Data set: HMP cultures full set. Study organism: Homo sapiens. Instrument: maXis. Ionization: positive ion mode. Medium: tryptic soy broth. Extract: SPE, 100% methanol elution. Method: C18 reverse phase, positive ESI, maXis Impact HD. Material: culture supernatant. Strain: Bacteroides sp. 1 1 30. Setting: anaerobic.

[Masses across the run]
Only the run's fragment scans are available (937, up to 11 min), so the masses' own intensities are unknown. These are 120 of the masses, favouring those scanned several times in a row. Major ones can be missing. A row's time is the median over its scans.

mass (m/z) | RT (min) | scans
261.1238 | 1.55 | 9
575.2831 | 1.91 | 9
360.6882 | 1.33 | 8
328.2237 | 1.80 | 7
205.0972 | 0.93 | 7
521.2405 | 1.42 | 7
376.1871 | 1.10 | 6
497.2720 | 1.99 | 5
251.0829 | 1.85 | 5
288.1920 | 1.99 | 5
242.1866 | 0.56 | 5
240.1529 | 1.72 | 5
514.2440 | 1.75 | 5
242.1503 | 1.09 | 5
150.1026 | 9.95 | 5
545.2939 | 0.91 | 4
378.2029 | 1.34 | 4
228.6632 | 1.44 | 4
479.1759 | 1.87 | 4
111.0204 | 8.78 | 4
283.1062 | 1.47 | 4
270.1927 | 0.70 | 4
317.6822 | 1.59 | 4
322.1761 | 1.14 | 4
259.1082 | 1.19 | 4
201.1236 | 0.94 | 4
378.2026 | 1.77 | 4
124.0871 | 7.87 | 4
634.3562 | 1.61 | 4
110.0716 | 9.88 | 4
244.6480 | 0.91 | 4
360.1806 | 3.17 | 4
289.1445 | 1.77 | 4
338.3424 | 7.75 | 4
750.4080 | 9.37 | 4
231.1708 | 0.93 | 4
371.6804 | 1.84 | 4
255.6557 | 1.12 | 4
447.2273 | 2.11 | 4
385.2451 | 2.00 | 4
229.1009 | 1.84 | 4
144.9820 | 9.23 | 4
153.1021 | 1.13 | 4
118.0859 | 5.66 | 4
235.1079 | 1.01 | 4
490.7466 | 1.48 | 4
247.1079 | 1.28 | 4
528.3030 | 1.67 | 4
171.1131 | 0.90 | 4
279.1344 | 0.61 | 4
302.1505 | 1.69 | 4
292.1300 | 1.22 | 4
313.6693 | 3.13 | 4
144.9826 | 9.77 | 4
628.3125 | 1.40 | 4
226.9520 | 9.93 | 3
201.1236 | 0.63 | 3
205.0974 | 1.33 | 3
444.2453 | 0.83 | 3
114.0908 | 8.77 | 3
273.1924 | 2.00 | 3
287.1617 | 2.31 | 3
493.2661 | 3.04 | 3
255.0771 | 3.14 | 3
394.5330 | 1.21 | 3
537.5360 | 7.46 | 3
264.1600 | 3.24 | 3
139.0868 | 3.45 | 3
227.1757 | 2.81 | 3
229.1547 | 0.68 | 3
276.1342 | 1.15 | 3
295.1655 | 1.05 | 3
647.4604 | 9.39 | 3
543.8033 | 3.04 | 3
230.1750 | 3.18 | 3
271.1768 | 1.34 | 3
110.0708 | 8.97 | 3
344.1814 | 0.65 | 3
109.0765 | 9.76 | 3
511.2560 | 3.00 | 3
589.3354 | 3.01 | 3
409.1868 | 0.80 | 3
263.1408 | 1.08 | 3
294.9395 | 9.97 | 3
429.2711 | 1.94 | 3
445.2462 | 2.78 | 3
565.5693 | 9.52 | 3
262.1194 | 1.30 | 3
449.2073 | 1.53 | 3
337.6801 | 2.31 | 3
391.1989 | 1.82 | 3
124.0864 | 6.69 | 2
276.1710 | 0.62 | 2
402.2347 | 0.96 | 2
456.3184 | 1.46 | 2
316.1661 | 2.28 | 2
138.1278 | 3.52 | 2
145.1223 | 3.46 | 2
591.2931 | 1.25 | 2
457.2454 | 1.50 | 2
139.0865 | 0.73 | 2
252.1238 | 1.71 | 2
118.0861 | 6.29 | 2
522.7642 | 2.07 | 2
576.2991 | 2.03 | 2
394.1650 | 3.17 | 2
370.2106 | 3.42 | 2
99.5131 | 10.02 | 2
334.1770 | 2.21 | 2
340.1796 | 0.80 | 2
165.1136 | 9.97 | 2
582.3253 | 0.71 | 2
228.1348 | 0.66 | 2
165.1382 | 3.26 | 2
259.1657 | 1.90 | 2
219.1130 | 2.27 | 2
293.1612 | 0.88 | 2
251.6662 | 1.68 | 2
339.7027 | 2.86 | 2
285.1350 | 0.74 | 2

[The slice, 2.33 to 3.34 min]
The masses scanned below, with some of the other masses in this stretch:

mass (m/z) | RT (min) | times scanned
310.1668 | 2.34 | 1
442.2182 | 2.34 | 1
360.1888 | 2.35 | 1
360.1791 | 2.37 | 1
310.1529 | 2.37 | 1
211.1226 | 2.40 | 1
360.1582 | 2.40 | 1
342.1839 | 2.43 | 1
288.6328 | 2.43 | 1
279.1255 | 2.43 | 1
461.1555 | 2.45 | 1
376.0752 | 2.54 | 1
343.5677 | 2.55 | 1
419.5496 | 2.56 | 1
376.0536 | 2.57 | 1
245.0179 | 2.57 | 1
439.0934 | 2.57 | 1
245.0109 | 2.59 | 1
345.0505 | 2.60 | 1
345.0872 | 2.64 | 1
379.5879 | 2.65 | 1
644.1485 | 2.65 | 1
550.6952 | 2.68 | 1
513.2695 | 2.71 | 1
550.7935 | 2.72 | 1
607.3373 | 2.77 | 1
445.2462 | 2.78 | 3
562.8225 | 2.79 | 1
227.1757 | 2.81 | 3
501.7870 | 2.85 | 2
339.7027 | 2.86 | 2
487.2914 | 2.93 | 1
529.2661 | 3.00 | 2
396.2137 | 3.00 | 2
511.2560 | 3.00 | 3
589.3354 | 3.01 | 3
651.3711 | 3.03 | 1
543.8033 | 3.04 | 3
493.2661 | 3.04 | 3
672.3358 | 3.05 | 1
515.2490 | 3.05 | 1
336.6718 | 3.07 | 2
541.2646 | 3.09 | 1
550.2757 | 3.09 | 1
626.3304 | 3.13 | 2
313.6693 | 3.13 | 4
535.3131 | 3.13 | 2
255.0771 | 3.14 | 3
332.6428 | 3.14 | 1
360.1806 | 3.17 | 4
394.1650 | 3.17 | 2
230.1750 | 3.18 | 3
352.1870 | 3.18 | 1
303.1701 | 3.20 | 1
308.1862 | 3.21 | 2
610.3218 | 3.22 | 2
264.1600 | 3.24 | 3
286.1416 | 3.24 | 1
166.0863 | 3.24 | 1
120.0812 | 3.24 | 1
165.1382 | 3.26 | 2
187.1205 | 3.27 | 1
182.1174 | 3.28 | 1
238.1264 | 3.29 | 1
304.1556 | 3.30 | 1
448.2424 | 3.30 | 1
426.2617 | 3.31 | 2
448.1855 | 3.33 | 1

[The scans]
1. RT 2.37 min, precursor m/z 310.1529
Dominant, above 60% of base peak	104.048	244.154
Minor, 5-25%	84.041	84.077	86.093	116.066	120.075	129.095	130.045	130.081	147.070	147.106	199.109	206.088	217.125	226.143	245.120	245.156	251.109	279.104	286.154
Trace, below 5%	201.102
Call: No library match. Formula candidates: C18H20N3O2+, score 0.11.

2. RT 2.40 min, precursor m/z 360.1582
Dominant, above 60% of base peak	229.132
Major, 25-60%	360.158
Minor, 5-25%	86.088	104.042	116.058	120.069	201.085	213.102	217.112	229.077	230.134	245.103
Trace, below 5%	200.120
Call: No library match. Formula candidates: C15H26N3O5S+, score 0.38.

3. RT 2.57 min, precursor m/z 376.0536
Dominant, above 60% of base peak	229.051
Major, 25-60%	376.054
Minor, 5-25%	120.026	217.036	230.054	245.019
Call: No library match. Formula: undetermined.

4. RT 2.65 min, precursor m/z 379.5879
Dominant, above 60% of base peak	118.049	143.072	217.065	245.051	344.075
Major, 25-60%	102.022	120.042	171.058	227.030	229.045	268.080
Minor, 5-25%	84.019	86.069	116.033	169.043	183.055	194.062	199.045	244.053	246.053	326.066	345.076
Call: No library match. Formula: undetermined. Small ions: 118.049 C4H8NO3+, 116.033 C4H6NO3+.

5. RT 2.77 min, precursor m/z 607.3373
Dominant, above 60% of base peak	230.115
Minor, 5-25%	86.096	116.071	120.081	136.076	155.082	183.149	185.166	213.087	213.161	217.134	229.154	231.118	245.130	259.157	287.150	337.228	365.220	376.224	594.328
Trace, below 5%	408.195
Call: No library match. Formula: undetermined. Small ions: 120.081 C8H10N+, 116.071 C5H10NO2+, 86.096 C5H12N+.

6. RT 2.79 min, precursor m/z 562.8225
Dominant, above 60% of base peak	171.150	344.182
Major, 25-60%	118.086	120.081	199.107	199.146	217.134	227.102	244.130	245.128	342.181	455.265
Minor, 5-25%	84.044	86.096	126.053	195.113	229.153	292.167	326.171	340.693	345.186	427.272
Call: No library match. Formula: undetermined. Small ions: 171.150 C9H19N2O+, 120.081 C8H10N+, 118.086 C5H12NO2+, 86.096 C5H12N+, 84.044 C4H6NO+.

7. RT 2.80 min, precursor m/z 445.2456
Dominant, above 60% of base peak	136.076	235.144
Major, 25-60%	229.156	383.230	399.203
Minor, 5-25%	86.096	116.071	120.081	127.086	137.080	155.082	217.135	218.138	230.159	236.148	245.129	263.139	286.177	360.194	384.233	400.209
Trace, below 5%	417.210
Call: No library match. Formula: undetermined. Mass differences fit C2H6O to 399.203. Small ions: 120.081 C8H10N+, 116.071 C5H10NO2+, 86.096 C5H12N+.

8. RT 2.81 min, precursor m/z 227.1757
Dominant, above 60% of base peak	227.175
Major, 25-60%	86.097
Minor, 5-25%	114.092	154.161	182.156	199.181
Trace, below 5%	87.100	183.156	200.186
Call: C12H23N2O2+; most likely C12H22N2O2 as [M+H]+. No structure assigned. This scan alone may not settle the call. Confidence 0.91.
Possible structures for C12H22N2O2 [M+H]+ (probability): Cyclo(L-leucyl-leucyl), CC(C)CC1NC(=O)C(CC(C)C)NC1=O 30%; Cyclo-(Leu-Ile), CCC(C)C1N=C(O)C(CC(C)C)N=C1O 9%; cyclo(L-isoleucyl-isoleucyl), CCC(C)C1NC(=O)C(C(C)CC)NC1=O 5%; other 56%
Fragment ions: 227.175: precursor; 199.181: C11H23N2O+; 86.097: C5H12N+

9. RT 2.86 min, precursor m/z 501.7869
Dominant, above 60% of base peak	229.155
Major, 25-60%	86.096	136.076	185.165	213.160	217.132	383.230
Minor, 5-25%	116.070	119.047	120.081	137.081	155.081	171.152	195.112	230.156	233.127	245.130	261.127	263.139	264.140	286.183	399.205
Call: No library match. Formula: undetermined. Small ions: 136.076 C8H10NO+, 120.081 C8H10N+, 116.070 C5H10NO2+, 86.096 C5H12N+.

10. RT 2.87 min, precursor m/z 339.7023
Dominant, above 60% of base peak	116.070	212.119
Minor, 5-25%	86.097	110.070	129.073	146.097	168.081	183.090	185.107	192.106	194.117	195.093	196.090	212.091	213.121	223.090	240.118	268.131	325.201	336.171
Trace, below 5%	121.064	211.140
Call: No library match. Formula: undetermined. Small ions: 116.070 C5H10NO2+, 86.097 C5H12N+.

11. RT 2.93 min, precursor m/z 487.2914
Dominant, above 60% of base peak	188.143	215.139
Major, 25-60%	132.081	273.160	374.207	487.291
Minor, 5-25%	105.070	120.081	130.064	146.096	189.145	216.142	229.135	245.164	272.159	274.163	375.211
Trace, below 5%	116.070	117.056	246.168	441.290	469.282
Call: C26H39N4O5+; most likely C26H38N4O5 as [M+H]+. No structure assigned. Confidence 0.76.
Fragment ions: 487.291: precursor; 469.282: C26H37N4O4+; 374.207: C20H28N3O4+; 273.160: C16H21N2O2+; 272.159: C12H22N3O4+; 245.164: C15H21N2O+; 229.135: C14H17N2O+; 215.139: C10H19N2O3+; 188.143: C13H18N+; 146.096: C10H12N+; 132.081: C9H10N+; 130.064: C9H8N+; 120.081: C8H10N+; 116.070: C5H10NO2+; 105.070: C8H9+

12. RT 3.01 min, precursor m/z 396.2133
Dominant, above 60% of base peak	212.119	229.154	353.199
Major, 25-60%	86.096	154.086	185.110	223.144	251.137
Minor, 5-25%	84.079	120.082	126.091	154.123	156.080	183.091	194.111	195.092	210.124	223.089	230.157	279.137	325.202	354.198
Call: C19H30N3O6+; most likely C19H29N3O6 as [M+H]+. No structure assigned. This scan alone may not settle the call. Confidence 0.71.
Fragment ions: 325.202: C18H29O5+; 279.137: C17H17N3O+•; 251.137: C13H19N2O3+; 229.154: C11H21N2O3+; 223.144: C12H19N2O2+; 195.092: C13H11N2+; 183.091: C12H11N2+; 156.080: C11H10N+; 154.123: C9H16NO+; 154.086: C8H12NO2+; 126.091: C7H12NO+; 86.096: C5H12N+

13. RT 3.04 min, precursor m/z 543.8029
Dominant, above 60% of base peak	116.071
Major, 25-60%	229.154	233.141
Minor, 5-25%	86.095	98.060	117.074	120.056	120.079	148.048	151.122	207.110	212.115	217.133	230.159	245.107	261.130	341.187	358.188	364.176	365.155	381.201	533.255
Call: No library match. Formula: undetermined. Small ions: 151.122 C9H15N2+, 116.071 C5H10NO2+, 98.060 C5H8NO+, 86.095 C5H12N+.

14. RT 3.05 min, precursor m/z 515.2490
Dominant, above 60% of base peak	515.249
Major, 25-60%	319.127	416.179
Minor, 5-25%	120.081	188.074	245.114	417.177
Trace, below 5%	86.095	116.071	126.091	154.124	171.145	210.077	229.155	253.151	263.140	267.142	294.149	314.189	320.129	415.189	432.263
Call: C24H36N4NaO7+; most likely C24H36N4O7 as [M+Na]+. No structure assigned. This ion alone may not settle the call. Confidence 0.81.
Fragment ions: 515.249: precursor; 432.263: C24H36N2O5+•; 294.149: C19H20NO2+; 210.077: C10H12NO4+; 126.091: C7H12NO+; 120.081: C8H10N+; 116.071: C5H10NO2+

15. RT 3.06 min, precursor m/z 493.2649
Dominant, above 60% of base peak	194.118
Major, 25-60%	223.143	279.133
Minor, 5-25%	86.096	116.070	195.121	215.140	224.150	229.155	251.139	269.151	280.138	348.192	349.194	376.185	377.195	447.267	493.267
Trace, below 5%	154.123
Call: Comes out with scan 14, and together they fit one molecule, C24H36N4O7, as [M+Na]+ there and [M+H]+ here. So this ion is probably C24H37N4O7+.
Fragment ions: 493.267: precursor; 376.185: C19H26N3O5+; 279.133: C14H19N2O4+; 251.139: C13H19N2O3+; 229.155: C11H21N2O3+; 224.150: C9H22NO5+; 223.143: C12H19N2O2+; 194.118: C11H16NO2+; 154.123: C9H16NO+; 116.070: C5H10NO2+; 86.096: C5H12N+

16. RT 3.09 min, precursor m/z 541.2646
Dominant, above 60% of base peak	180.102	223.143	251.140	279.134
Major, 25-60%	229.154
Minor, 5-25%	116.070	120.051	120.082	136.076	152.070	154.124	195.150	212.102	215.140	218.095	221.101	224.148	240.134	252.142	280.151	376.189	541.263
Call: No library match. Formula: undetermined. Small ions: 120.082 C8H10N+, 116.070 C5H10NO2+.

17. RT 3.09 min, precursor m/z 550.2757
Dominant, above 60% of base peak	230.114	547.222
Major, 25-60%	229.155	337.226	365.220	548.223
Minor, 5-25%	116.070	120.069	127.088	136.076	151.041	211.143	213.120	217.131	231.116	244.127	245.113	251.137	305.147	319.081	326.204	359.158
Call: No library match. Formula: undetermined. Small ions: 136.076 C8H10NO+, 116.070 C5H10NO2+.

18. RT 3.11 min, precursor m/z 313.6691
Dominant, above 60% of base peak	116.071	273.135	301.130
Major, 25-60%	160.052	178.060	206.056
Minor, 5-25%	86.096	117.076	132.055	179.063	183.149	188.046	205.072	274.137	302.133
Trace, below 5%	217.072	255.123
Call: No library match. Formula: undetermined. Small ions: 86.096 C5H12N+.

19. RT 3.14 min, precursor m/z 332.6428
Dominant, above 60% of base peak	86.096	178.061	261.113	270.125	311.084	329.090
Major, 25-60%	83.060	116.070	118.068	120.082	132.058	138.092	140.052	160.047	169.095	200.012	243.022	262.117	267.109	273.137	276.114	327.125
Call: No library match. Formula: undetermined. Small ions: 116.070 C5H10NO2+, 86.096 C5H12N+, 83.060 C4H7N2+.

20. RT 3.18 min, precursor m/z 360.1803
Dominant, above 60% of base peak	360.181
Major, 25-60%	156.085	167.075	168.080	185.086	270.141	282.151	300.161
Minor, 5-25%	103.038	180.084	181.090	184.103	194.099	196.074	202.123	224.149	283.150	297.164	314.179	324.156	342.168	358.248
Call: Tentative composition C20H26NO5+. This scan alone may not settle the call.

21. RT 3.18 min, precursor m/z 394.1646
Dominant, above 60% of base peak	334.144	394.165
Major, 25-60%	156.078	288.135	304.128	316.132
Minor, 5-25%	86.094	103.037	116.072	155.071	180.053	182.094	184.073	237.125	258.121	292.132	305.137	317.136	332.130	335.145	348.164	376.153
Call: Tentative composition C23H24NO5+. Confidence 0.58.
Fragment ions: 394.165: precursor; 376.153: C23H22NO4+; 334.144: C21H20NO3+; 316.132: C21H18NO2+; 305.137: C17H21O5+; 304.128: C17H20O5+•; 292.132: C19H18NO2+; 237.125: C17H17O+; 182.094: C10H14O3+•; 155.071: C8H11O3+

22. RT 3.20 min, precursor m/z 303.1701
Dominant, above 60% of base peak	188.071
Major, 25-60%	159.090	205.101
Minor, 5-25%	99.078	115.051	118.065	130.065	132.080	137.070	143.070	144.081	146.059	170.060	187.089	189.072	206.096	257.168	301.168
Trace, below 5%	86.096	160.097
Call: C17H23N2O3+; most likely C17H22N2O3 as [M+H]+. No structure assigned. Confidence 0.95.
Possible structures for C17H22N2O3 [M+H]+ (probability): 2-(hexanoylamino)-3-(1H-indol-3-yl)propanoic acid, CCCCCC(=O)NC(Cc1c[nH]c2ccccc12)C(=O)O (in silico) 9%; 3-(1H-indol-3-yl)-2-(3-methylpentanoylamino)propanoic acid, CCC(C)CC(=O)NC(Cc1c[nH]c2ccccc12)C(=O)O 8%; CC(C)C(C)C(=O)NC(Cc1c[nH]c2ccccc12)C(=O)O 7%; other 76%
Fragment ions: 206.096: C15H12N+; 205.101: C16H13+; 188.071: C11H10NO2+; 170.060: C11H8NO+; 160.097: C7H14NO3+; 159.090: C10H11N2+; 146.059: C9H8NO+; 144.081: C10H10N+; 143.070: C7H11O3+; 137.070: C7H9N2O+; 132.080: C9H10N+; 130.065: C9H8N+; 118.065: C8H8N+; 115.051: C4H7N2O2+; 86.096: C5H12N+

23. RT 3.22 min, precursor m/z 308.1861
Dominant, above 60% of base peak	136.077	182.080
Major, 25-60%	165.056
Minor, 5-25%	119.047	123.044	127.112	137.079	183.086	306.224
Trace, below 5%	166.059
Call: Likely Tyr-C8:0, CCCCCCCC(=O)NC(Cc1ccc(O)cc1)C(=O)O or a close isomer (C17H25NO4, [M+H]+). This scan alone may not settle the call. Confidence 0.70.
Possible structures for C17H25NO4 [M+H]+ (probability): Tyr-C8:0, CCCCCCCC(=O)NC(Cc1ccc(O)cc1)C(=O)O 38%; other 62%
Fragment ions: 182.080: C9H12NO3+; 165.056: C12H7N+•; 127.112: C8H15O+; 123.044: C7H7O2+

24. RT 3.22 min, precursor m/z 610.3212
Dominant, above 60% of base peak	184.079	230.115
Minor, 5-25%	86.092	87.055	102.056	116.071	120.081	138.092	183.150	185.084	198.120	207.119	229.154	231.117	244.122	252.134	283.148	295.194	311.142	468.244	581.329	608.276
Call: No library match. Formula: undetermined. Small ions: 120.081 C8H10N+, 116.071 C5H10NO2+, 87.055 C3H7N2O+.

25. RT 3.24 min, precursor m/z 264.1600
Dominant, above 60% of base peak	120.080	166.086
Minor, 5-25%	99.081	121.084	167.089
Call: Neutral formula C15H21NO3 ([M+H]+); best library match Phe-C6:0, SMILES CCCCCC(=O)NC(Cc1ccccc1)C(=O)O.
Fragment ions: 166.086: C9H12NO2+ (piece *NC(Cc1ccccc1)C(=O)O); 120.080: C8H10N+ phenylalanine immonium; 99.081: C6H11O+ (piece *C(=O)CCCCC)

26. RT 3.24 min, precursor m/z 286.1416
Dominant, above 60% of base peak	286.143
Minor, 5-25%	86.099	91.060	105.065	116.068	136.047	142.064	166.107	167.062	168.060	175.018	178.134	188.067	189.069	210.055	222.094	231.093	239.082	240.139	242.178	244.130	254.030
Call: Elutes with scan 25, and the two masses fit one molecule, C15H21NO3, as [M+H]+ there and [M+Na]+ here. From this scan alone: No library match. Formula: undetermined. Mass differences fit C2H2O to 244.130.

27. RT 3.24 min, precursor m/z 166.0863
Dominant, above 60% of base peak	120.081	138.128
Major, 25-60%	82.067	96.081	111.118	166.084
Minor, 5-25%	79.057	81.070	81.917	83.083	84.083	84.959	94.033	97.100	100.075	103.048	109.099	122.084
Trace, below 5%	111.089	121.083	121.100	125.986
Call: C9H12NO2+; most likely C9H11NO2 as [M+H]+. No structure assigned.

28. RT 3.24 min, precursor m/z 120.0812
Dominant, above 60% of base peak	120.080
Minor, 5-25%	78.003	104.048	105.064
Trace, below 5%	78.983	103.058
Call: Tentative composition C8H10N+. May be an in-source fragment.

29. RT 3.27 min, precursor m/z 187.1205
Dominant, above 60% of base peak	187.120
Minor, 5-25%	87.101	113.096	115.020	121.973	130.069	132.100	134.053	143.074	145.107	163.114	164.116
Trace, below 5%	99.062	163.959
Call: Tentative composition C10H16N2Na+. This ion alone may not settle the call.

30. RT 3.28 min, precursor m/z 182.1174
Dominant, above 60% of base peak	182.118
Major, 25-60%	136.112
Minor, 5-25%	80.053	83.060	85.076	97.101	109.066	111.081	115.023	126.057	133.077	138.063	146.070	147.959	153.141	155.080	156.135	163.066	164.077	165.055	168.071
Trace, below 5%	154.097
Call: C10H16NO2+; most likely C10H15NO2 as [M+H]+. No structure assigned.

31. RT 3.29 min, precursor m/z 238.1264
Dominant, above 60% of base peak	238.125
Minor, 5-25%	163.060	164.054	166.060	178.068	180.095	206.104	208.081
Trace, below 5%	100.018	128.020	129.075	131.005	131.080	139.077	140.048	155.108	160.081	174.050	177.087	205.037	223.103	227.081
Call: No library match. Formula: undetermined. Small ions: 131.080 C5H11N2O2+.

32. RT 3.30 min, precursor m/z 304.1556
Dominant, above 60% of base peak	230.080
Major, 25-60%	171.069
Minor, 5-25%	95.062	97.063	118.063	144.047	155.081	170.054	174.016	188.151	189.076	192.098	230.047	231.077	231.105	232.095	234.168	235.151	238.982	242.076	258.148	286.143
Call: Tentative composition C17H22NO4+.

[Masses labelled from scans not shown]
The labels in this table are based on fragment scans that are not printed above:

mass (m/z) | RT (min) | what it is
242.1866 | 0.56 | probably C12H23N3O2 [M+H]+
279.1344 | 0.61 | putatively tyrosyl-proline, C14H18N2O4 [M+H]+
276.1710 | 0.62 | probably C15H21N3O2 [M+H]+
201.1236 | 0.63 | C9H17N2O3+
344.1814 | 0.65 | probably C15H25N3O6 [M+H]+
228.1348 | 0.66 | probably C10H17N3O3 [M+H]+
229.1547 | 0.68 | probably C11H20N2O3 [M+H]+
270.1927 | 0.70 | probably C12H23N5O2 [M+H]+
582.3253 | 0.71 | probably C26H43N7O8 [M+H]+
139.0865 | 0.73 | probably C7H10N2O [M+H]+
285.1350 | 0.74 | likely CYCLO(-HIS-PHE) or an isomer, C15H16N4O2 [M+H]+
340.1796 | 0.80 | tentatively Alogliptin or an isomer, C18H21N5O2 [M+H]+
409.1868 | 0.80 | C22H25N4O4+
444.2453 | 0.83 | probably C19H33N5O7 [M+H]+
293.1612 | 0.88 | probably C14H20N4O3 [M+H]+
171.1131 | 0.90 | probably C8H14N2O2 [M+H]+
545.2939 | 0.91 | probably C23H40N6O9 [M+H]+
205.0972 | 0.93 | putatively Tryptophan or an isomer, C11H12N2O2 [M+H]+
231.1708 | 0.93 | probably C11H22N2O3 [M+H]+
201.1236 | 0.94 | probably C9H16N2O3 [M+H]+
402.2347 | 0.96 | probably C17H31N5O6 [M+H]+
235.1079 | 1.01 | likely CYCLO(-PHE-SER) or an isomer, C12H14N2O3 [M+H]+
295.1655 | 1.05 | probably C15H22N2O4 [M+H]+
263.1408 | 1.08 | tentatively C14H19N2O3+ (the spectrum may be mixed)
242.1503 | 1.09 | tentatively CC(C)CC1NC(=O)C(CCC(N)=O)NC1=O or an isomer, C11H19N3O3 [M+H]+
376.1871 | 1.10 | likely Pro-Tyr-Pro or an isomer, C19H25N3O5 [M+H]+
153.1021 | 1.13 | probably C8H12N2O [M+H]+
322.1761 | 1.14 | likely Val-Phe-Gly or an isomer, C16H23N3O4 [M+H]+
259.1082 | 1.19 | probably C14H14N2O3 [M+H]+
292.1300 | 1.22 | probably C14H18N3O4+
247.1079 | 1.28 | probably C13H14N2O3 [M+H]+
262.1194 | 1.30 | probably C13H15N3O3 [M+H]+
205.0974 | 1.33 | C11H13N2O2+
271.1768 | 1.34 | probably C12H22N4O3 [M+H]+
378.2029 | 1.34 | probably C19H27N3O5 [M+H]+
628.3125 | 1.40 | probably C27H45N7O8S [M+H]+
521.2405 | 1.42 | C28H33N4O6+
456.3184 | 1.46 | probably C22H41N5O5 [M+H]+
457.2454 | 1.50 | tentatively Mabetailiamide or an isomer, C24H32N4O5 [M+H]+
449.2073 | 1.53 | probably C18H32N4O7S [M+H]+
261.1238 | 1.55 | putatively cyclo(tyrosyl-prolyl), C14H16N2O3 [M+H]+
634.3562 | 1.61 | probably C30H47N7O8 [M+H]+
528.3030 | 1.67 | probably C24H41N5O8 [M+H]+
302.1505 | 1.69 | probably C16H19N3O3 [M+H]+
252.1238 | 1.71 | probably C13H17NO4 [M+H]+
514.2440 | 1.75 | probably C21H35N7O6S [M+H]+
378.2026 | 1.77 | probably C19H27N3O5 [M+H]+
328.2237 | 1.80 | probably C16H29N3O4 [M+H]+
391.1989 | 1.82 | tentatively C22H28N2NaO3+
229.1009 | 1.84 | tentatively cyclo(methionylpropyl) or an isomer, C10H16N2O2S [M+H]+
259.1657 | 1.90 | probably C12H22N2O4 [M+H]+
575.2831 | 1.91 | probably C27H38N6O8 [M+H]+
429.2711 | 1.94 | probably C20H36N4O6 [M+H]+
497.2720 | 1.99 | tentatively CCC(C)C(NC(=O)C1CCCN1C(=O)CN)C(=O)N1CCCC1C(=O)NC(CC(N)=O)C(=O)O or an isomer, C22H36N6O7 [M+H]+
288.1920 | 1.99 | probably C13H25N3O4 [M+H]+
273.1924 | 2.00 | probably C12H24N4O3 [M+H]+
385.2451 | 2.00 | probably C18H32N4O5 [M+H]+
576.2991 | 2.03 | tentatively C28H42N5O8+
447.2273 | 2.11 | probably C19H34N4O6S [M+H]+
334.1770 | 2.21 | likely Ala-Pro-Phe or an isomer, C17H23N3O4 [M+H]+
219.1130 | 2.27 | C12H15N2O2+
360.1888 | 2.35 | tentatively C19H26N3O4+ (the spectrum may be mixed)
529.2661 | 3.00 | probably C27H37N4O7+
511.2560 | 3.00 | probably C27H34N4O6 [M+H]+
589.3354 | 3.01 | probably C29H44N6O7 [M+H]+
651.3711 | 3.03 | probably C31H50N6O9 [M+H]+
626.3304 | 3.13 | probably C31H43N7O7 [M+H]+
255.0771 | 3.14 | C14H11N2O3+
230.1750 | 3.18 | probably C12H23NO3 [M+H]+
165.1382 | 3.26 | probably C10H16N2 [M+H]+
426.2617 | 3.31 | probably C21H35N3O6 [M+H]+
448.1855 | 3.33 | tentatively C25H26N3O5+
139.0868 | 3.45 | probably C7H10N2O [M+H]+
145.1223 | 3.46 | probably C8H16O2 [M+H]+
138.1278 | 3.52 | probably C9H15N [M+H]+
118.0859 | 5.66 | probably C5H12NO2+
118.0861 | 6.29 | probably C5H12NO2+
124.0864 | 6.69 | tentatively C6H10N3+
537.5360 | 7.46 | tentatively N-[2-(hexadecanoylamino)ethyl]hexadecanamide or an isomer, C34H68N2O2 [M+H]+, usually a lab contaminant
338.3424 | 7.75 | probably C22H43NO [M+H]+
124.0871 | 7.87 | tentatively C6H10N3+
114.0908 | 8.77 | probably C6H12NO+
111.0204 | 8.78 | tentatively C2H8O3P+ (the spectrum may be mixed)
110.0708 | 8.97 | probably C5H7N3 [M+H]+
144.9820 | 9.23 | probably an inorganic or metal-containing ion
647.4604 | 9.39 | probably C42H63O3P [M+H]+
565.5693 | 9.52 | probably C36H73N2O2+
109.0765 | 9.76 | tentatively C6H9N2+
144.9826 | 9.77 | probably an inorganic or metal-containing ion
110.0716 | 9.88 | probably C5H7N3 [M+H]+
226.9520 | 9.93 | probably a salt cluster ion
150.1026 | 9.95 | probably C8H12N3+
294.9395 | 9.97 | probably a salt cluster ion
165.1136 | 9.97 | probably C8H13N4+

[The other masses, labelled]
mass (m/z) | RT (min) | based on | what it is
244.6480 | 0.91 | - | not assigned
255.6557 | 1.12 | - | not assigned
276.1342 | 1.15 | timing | probably [M+NH4]+ of the molecule that gives 259.1082 (C14H14N2O3)
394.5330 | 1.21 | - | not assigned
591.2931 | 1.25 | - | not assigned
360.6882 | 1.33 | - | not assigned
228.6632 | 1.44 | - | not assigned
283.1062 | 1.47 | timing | probably [M+Na]+ of the molecule that gives 261.1238 (putatively cyclo(tyrosyl-prolyl))
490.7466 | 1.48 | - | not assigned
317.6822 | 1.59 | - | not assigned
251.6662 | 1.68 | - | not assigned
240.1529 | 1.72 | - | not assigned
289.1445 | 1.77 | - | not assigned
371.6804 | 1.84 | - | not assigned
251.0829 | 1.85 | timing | probably [M+Na]+ of the molecule that gives 229.1009 (tentatively cyclo(methionylpropyl) or an isomer)
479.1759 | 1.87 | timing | probably [2M+Na]+ of the molecule that gives 229.1009 (tentatively cyclo(methionylpropyl) or an isomer)
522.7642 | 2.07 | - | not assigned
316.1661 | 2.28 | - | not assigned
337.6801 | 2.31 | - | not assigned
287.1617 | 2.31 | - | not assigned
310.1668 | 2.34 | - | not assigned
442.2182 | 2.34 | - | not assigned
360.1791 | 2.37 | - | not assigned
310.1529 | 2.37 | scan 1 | not assigned
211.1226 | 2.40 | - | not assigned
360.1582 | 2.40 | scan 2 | not assigned
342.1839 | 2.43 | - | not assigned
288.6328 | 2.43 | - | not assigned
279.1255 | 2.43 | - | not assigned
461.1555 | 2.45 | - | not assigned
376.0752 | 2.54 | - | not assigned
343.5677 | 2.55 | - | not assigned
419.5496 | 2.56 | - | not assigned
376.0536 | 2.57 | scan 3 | not assigned
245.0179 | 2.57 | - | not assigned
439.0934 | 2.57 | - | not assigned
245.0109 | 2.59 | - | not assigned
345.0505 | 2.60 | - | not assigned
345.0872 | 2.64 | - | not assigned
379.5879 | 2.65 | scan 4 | not assigned
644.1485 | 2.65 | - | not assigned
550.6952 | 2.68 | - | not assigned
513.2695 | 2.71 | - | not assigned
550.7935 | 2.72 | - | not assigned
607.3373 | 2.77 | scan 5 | not assigned
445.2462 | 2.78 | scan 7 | not assigned
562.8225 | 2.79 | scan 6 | not assigned
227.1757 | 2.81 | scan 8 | probably C12H22N2O2 [M+H]+
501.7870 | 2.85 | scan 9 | not assigned
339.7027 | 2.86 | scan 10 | not assigned
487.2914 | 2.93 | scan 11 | probably C26H38N4O5 [M+H]+
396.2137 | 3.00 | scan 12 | probably C19H29N3O6 [M+H]+
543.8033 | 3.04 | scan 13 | not assigned
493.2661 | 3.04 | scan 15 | probably C24H36N4O7 [M+H]+
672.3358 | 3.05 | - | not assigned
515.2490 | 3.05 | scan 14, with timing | probably [M+Na]+ of the molecule that gives 493.2661 (C24H36N4O7)
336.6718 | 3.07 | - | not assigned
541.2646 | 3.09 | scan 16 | not assigned
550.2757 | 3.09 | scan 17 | not assigned
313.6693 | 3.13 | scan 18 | not assigned
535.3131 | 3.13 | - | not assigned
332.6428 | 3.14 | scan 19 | not assigned
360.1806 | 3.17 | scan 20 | tentatively C20H26NO5+
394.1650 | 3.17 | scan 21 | tentatively C23H24NO5+
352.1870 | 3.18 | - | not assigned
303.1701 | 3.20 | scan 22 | probably C17H22N2O3 [M+H]+
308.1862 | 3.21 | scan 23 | likely Tyr-C8:0 or an isomer, C17H25NO4 [M+H]+
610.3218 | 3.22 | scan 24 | not assigned
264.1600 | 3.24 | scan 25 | putatively Phe-C6:0, C15H21NO3 [M+H]+
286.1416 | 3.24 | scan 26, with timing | probably [M+Na]+ of the molecule that gives 264.1600 (putatively Phe-C6:0)
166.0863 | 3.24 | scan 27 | probably C9H11NO2 [M+H]+
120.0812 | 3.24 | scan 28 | tentatively C8H10N+
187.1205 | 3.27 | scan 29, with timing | probably [M+Na]+ of the molecule that gives 165.1382 (C10H16N2)
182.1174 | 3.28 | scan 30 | probably C10H15NO2 [M+H]+
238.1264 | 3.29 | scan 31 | not assigned
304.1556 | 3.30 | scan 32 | tentatively C17H22NO4+
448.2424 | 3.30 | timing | probably [M+Na]+ of the molecule that gives 426.2617 (C21H35N3O6)
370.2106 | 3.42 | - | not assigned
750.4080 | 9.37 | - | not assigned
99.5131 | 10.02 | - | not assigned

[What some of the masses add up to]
- At 1.19 min, 2 masses probably come from one molecule, C14H14N2O3: 259.1082 [M+H]+ and 276.1342 [M+NH4]+.
- At 1.55 min, 2 masses probably come from one molecule, putatively cyclo(tyrosyl-prolyl) (C14H16N2O3): 261.1238 [M+H]+ and 283.1062 [M+Na]+.
- At 1.84 min, 3 masses probably come from one molecule, tentatively cyclo(methionylpropyl) or an isomer (C10H16N2O2S): 229.1009 [M+H]+, 251.0829 [M+Na]+ and 479.1759 [2M+Na]+.
- At 3.04 min, 2 masses probably come from one molecule, C24H36N4O7: 493.2661 [M+H]+ and 515.2490 [M+Na]+.
- At 3.24 min, 2 masses probably come from one molecule, putatively Phe-C6:0 (C15H21NO3): 264.1600 [M+H]+ and 286.1416 [M+Na]+.
- At 3.26 min, 2 masses probably come from one molecule, C10H16N2: 165.1382 [M+H]+ and 187.1205 [M+Na]+.
- At 3.31 min, 2 masses probably come from one molecule, C21H35N3O6: 426.2617 [M+H]+ and 448.2424 [M+Na]+.